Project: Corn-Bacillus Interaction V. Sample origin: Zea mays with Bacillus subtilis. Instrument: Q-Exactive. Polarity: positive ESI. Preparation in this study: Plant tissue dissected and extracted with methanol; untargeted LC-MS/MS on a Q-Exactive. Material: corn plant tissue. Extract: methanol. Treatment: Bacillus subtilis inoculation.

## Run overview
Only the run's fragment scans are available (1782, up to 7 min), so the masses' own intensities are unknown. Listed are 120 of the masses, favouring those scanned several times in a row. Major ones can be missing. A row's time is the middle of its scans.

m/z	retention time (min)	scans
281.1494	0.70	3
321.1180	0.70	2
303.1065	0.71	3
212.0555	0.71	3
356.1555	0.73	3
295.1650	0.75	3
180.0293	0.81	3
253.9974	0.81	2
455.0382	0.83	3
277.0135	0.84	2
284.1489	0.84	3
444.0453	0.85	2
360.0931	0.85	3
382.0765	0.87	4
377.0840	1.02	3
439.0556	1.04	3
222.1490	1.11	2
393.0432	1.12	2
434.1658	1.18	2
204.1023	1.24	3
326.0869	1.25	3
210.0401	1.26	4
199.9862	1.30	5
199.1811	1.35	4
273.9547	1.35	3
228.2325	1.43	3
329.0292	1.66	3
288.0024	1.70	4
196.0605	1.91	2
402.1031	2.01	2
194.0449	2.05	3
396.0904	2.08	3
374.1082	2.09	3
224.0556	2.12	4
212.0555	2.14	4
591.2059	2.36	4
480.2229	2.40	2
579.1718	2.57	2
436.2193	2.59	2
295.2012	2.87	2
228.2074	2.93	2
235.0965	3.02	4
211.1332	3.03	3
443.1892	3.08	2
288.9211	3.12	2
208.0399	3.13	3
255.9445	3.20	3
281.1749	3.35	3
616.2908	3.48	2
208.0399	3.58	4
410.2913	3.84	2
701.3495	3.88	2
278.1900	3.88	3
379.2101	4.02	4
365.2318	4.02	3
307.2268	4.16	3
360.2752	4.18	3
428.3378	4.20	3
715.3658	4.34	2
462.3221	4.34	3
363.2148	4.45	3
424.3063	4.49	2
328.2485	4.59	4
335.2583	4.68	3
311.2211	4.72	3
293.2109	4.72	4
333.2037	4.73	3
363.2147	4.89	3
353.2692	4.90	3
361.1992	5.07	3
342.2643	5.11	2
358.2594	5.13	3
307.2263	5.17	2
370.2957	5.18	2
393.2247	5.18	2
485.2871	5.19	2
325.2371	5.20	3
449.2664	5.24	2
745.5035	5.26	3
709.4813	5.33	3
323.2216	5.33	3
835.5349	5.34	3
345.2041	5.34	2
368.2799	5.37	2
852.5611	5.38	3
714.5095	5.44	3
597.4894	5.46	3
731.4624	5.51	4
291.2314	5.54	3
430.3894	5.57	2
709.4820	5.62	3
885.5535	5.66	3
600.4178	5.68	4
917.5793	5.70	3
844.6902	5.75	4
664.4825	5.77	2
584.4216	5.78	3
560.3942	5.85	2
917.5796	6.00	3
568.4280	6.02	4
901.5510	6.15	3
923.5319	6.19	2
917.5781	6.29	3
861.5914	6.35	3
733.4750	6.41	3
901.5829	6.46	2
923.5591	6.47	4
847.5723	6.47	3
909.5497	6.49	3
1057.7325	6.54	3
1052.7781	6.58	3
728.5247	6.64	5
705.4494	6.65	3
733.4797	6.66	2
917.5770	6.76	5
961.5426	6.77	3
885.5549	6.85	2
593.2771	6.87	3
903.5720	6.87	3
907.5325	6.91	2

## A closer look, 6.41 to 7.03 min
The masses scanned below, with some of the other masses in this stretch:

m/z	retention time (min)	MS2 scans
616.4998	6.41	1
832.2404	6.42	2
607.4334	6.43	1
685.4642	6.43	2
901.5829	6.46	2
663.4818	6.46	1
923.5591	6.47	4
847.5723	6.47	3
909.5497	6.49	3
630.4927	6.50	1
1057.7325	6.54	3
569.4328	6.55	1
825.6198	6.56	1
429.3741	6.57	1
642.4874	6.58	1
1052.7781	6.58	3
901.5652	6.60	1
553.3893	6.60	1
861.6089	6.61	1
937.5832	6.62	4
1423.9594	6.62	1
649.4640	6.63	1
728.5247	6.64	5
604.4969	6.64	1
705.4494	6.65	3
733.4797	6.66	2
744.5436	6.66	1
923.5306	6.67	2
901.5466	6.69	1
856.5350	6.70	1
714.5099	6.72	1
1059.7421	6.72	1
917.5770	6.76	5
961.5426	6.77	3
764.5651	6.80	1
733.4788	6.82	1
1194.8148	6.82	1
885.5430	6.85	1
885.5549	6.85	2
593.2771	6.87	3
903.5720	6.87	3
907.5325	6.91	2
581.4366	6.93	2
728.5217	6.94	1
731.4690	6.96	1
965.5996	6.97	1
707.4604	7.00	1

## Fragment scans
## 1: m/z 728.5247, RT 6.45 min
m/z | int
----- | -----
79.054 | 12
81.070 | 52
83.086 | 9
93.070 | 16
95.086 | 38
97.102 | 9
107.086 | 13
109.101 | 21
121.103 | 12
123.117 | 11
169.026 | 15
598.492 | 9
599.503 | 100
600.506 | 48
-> Likely CCCCCC=CCC=CCCCCCCCC(=O)OCC(COP(=O)(O)OC)OC(=O)CCCCCCCC=CCC=CCCCCC or a close isomer (C40H71O8P, [M+NH4]+). (p = 0.72).
Peak assignments:
- 79.054: C6H7+
- 81.070: C6H9+
- 83.086: C6H11+
- 93.070: C7H9+
- 95.086: C7H11+
- 97.102: C7H13+
- 107.086: C8H11+
- 109.101: C8H13+
- 123.117: C9H15+
- 169.026: C4H10O5P+
- 599.503: C39H67O4+

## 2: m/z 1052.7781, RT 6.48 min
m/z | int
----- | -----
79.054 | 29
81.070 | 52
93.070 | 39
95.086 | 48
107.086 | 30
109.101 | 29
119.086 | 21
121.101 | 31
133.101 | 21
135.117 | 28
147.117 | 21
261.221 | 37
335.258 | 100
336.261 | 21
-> By mass alone: 147.117 C11H15+, 135.117 C10H15+, 133.101 C10H13+, 121.101 C9H13+, 119.086 C9H11+, 109.101 C8H13+, 107.086 C8H11+, 95.086 C7H11+, 93.070 C7H9+, 81.070 C6H9+, 79.054 C6H7+.

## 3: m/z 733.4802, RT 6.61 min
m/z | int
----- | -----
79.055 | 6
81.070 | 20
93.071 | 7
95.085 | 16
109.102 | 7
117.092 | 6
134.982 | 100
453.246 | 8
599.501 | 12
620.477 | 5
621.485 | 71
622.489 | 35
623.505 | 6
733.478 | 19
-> Elutes with scan 1, and the two masses fit one molecule, C40H71O8P, as [M+NH4]+ there and [M+Na]+ here. Tentatively CCCCCC=CCC=CCCCCCCCC(=O)OCC(COP(=O)(O)OC)OC(=O)CCCCCCCC=CCC=CCCCCC or a related isomer (C40H71O8P, [M+Na]+). This scan alone may not settle the call. (p = 0.58).
Peak assignments:
- 79.055: C6H7+
- 81.070: C6H9+
- 93.071: C7H9+
- 95.085: C7H11+
- 134.982: CH5NaO4P+
- 599.501: C37H68NaO4+
- 733.478: precursor

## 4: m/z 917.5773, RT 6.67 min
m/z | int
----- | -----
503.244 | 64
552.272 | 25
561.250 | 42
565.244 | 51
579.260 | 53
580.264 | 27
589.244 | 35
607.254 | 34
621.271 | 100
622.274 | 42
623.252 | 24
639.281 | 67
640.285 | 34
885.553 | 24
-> Mass differences fit CH4O to 885.553.

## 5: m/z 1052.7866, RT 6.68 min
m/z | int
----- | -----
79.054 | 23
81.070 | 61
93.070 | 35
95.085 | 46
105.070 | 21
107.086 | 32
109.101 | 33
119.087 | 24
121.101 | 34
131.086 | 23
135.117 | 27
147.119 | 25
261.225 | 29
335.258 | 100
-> By mass alone: 135.117 C10H15+, 131.086 C10H11+, 121.101 C9H13+, 109.101 C8H13+, 107.086 C8H11+, 105.070 C8H9+, 95.085 C7H11+, 93.070 C7H9+, 81.070 C6H9+, 79.054 C6H7+.

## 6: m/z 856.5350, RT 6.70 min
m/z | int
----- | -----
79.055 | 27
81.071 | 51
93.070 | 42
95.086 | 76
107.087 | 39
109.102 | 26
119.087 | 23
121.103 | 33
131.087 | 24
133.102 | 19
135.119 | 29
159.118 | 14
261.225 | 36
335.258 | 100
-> By mass alone: 133.102 C10H13+, 95.086 C7H11+, 93.070 C7H9+.

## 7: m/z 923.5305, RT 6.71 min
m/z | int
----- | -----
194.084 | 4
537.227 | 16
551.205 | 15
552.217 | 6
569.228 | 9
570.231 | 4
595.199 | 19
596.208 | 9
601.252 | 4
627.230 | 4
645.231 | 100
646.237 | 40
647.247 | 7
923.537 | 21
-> Ion C55H72N4NaO7+, likely [M+Na]+ of C55H72N4O7; structure open. This ion alone may not settle the call. (p = 0.83).
Peak assignments:
- 595.199: C36H30NNaO6+•
- 645.231: C35H34N4NaO7+
- 647.247: C35H36N4NaO7+
- 923.537: precursor

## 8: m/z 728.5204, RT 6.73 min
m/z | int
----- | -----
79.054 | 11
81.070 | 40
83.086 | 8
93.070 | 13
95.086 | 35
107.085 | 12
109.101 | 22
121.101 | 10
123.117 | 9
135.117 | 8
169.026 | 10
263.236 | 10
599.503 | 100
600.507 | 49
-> Likely CCCCCC=CCC=CCCCCCCCC(=O)OCC(COP(=O)(O)OC)OC(=O)CCCCCCCC=CCC=CCCCCC or a close isomer (C40H71O8P, [M+NH4]+). (p = 0.72).
Peak assignments:
- 79.054: C6H7+
- 81.070: C6H9+
- 83.086: C6H11+
- 93.070: C7H9+
- 95.086: C7H11+
- 107.085: C8H11+
- 109.101: C8H13+
- 121.101: C9H13+
- 123.117: C9H15+
- 135.117: C10H15+
- 169.026: C4H10O5P+
- 263.236: C18H31O+
- 599.503: C39H67O4+

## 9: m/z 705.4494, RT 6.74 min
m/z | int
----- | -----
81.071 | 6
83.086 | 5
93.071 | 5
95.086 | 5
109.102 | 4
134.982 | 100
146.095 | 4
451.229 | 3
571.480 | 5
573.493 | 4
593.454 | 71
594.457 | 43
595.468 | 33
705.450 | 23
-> Likely CCC=CCC=CCC=CCCCCCCCC(=O)OC(COC(=O)CCCCCCCC=CCCCCCC)COP(=O)(O)OC or a close isomer (C38H67O8P, [M+Na]+). (p = 0.89).
Peak assignments:
- 81.071: C6H9+
- 83.086: C6H11+
- 93.071: C7H9+
- 95.086: C7H11+
- 134.982: CH5NaO4P+
- 595.468: C37H64NaO4+
- 705.450: precursor

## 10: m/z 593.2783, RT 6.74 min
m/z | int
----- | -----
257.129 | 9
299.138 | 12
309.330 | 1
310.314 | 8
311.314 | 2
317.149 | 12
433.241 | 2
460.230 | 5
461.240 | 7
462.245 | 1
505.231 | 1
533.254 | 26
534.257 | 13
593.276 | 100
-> Tentative composition C35H37N4O5+. This scan alone may not settle the call. (p = 0.68).
Peak assignments:
- 257.129: C15H17N2O2+
- 299.138: C17H19N2O3+
- 317.149: C17H21N2O4+
- 460.230: C32H30NO2+
- 533.254: C33H33N4O3+ (loss of C2H4O2)
- 593.276: precursor

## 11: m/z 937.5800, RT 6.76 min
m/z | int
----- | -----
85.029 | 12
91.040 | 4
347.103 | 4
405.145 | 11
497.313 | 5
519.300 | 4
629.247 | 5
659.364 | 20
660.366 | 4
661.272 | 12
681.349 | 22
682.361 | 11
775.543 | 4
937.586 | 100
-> By mass alone: 91.040 C3H7O3+.

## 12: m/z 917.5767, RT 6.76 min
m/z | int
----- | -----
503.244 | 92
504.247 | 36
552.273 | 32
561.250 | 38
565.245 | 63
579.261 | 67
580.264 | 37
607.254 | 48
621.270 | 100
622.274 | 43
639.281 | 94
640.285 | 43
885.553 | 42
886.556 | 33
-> Mass differences fit CH4O to 885.553.

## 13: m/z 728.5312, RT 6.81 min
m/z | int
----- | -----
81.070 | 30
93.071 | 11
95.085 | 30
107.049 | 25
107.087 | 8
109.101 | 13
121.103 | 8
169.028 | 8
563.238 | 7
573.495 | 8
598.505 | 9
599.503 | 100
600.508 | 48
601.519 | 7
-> By mass alone: 109.101 C8H13+, 107.049 C7H7O+, 95.085 C7H11+, 81.070 C6H9+.

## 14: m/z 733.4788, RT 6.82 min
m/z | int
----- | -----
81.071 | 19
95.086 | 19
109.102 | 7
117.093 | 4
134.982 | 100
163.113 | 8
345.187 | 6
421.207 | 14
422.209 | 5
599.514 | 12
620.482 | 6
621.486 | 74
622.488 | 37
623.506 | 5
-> Tentatively CCCCCC=CCC=CCCCCCCCC(=O)OCC(COP(=O)(O)OC)OC(=O)CCCCCCCC=CCC=CCCCCC or a related isomer (C40H71O8P, [M+Na]+). This scan alone may not settle the call. (p = 0.58).
Peak assignments:
- 81.071: C6H9+
- 95.086: C7H11+
- 109.102: C8H13+
- 134.982: CH5NaO4P+
- 163.113: C11H15O+

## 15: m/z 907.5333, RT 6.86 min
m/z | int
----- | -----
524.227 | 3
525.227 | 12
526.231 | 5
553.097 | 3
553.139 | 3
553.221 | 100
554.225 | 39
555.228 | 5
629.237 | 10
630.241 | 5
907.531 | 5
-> Tentative composition C55H72N4NaO6+. (p = 0.51).
Structure candidates for C55H72N4O6 [M+Na]+, most likely first:
- Pheophytin-b, C=Cc1c(C)c2cc3nc(c4c5[nH]c(cc6nc(cc1[nH]2)C(C=O)=C6CC)c(C)c5C(=O)C4C(=O)OC)C(CCC(=O)OCC=C(C)CCCC(C)CCCC(C)CCCC(C)C)C3C (13%)
- not listed (87%)

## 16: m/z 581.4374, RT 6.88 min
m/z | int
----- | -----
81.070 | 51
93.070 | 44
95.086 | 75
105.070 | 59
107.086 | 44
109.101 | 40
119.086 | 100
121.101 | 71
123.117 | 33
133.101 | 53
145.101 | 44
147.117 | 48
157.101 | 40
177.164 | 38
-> Ion C41H57O2+, likely [M+H]+ of C41H56O2; structure open. (p = 0.72).
Peak assignments:
- 81.070: C6H9+
- 93.070: C7H9+
- 95.086: C7H11+
- 105.070: C8H9+
- 107.086: C8H11+
- 109.101: C8H13+
- 119.086: C9H11+
- 121.101: C9H13+
- 123.117: C9H15+
- 133.101: C10H13+
- 145.101: C11H13+
- 147.117: C11H15+
- 157.101: C12H13+
- 177.164: C13H21+

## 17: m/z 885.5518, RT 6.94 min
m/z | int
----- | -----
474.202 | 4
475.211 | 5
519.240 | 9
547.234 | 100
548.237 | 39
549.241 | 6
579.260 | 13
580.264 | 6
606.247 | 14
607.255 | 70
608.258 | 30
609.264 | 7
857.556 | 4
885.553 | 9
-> Ion C55H73N4O6+, likely [M+H]+ of C55H72N4O6; structure open. (p = 0.89).
Peak assignments:
- 519.240: C32H31N4O3+
- 547.234: C33H31N4O4+
- 579.260: C34H35N4O5+
- 606.247: C35H34N4O6+•
- 607.255: C35H35N4O6+
- 857.556: C54H73N4O5+ (loss of CO)
- 885.553: precursor

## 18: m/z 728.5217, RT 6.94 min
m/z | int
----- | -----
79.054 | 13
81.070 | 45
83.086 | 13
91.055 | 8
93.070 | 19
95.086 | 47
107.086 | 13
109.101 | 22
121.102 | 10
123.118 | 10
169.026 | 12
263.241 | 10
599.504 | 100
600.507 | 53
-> Likely CCCCCC=CCC=CCCCCCCCC(=O)OCC(COP(=O)(O)OC)OC(=O)CCCCCCCC=CCC=CCCCCC or a close isomer (C40H71O8P, [M+NH4]+). (p = 0.72).
Peak assignments:
- 79.054: C6H7+
- 81.070: C6H9+
- 83.086: C6H11+
- 91.055: C7H7+
- 93.070: C7H9+
- 95.086: C7H11+
- 107.086: C8H11+
- 109.101: C8H13+
- 169.026: C4H10O5P+
- 599.504: C39H67O4+

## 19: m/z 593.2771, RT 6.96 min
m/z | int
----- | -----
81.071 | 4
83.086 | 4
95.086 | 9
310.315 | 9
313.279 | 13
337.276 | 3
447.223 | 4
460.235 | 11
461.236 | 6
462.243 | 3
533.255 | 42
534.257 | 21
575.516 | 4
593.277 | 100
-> Mass differences fit C2H4O2 to 533.255, C5H8O4 to 461.236. By mass alone: 83.086 C6H11+, 81.071 C6H9+.

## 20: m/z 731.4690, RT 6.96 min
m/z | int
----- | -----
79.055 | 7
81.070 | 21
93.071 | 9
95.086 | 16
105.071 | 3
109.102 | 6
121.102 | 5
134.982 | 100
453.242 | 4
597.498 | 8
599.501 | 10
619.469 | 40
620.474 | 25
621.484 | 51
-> By mass alone: 95.086 C7H11+, 81.070 C6H9+.

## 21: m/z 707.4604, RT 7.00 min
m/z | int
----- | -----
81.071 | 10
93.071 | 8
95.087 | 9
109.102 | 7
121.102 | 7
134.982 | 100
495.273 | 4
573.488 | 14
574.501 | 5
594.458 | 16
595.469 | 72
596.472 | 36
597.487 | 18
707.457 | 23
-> Tentatively CCC=CCC=CCC=CCCCCCCCC(=O)OC(COC(=O)CCCCCCCCCCCCCCC)COP(=O)(O)OC or a related isomer (C38H69O8P, [M+Na]+). This ion alone may not settle the call. (p = 0.58).
Peak assignments:
- 81.071: C6H9+
- 93.071: C7H9+
- 95.087: C7H11+
- 121.102: C9H13+
- 134.982: CH5NaO4P+
- 597.487: C37H66NaO4+
- 707.457: precursor

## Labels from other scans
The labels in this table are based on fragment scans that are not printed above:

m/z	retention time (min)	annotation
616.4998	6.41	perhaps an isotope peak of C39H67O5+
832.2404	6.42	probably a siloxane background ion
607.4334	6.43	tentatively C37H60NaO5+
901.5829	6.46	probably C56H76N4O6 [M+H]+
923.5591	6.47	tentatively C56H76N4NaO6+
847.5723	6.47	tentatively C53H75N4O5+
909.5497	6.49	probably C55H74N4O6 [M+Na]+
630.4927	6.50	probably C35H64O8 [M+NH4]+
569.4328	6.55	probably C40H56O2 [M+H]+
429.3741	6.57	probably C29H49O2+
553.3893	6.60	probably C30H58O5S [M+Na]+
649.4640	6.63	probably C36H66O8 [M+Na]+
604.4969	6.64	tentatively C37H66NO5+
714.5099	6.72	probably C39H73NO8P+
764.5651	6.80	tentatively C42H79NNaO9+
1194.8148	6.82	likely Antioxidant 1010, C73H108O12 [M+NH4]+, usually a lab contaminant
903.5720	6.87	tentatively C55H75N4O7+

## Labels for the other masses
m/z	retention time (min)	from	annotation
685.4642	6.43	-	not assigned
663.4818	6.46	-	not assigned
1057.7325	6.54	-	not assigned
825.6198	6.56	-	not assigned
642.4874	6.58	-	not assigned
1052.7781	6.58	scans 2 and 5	not assigned
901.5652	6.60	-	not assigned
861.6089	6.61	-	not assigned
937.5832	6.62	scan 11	not assigned
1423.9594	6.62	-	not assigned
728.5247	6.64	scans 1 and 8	likely CCCCCC=CCC=CCCCCCCCC(=O)OCC(COP(=O)(O)OC)OC(=O)CCCCCCCC=CCC=CCCCCC or an isomer, C40H71O8P [M+NH4]+
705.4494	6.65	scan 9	likely CCC=CCC=CCC=CCCCCCCCC(=O)OC(COC(=O)CCCCCCCC=CCCCCCC)COP(=O)(O)OC or an isomer, C38H67O8P [M+Na]+
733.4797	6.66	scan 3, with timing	probably [M+Na]+ of the molecule that gives 728.5247 (C40H71O8P)
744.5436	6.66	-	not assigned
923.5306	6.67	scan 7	probably C55H72N4O7 [M+Na]+
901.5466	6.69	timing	probably [M+H]+ of the molecule that gives 923.5306 (C55H72N4O7)
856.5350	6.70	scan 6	not assigned
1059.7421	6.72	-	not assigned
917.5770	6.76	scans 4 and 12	not assigned
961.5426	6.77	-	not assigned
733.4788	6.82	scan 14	tentatively CCCCCC=CCC=CCCCCCCCC(=O)OCC(COP(=O)(O)OC)OC(=O)CCCCCCCC=CCC=CCCCCC or an isomer, C40H71O8P [M+Na]+
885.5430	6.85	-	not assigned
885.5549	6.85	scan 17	probably C55H72N4O6 [M+H]+
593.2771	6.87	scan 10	tentatively C35H37N4O5+
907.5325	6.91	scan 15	tentatively C55H72N4NaO6+
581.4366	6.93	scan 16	probably C41H56O2 [M+H]+
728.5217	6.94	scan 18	likely CCCCCC=CCC=CCCCCCCCC(=O)OCC(COP(=O)(O)OC)OC(=O)CCCCCCCC=CCC=CCCCCC or an isomer, C40H71O8P [M+NH4]+
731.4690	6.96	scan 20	not assigned
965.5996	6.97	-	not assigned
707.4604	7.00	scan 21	tentatively CCC=CCC=CCC=CCCCCCCCC(=O)OC(COC(=O)CCCCCCCCCCCCCCC)COP(=O)(O)OC or an isomer, C38H69O8P [M+Na]+

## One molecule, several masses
- At 6.64 min, 2 masses probably come from one molecule, likely CCCCCC=CCC=CCCCCCCCC(=O)OCC(COP(=O)(O)OC)OC(=O)CCCCCCCC=CCC=CCCCCC or an isomer (C40H71O8P): 728.5247 [M+NH4]+ and 733.4797 [M+Na]+.
- At 6.67 min, 2 masses probably come from one molecule, C55H72N4O7: 923.5306 [M+Na]+ and 901.5466 [M+H]+.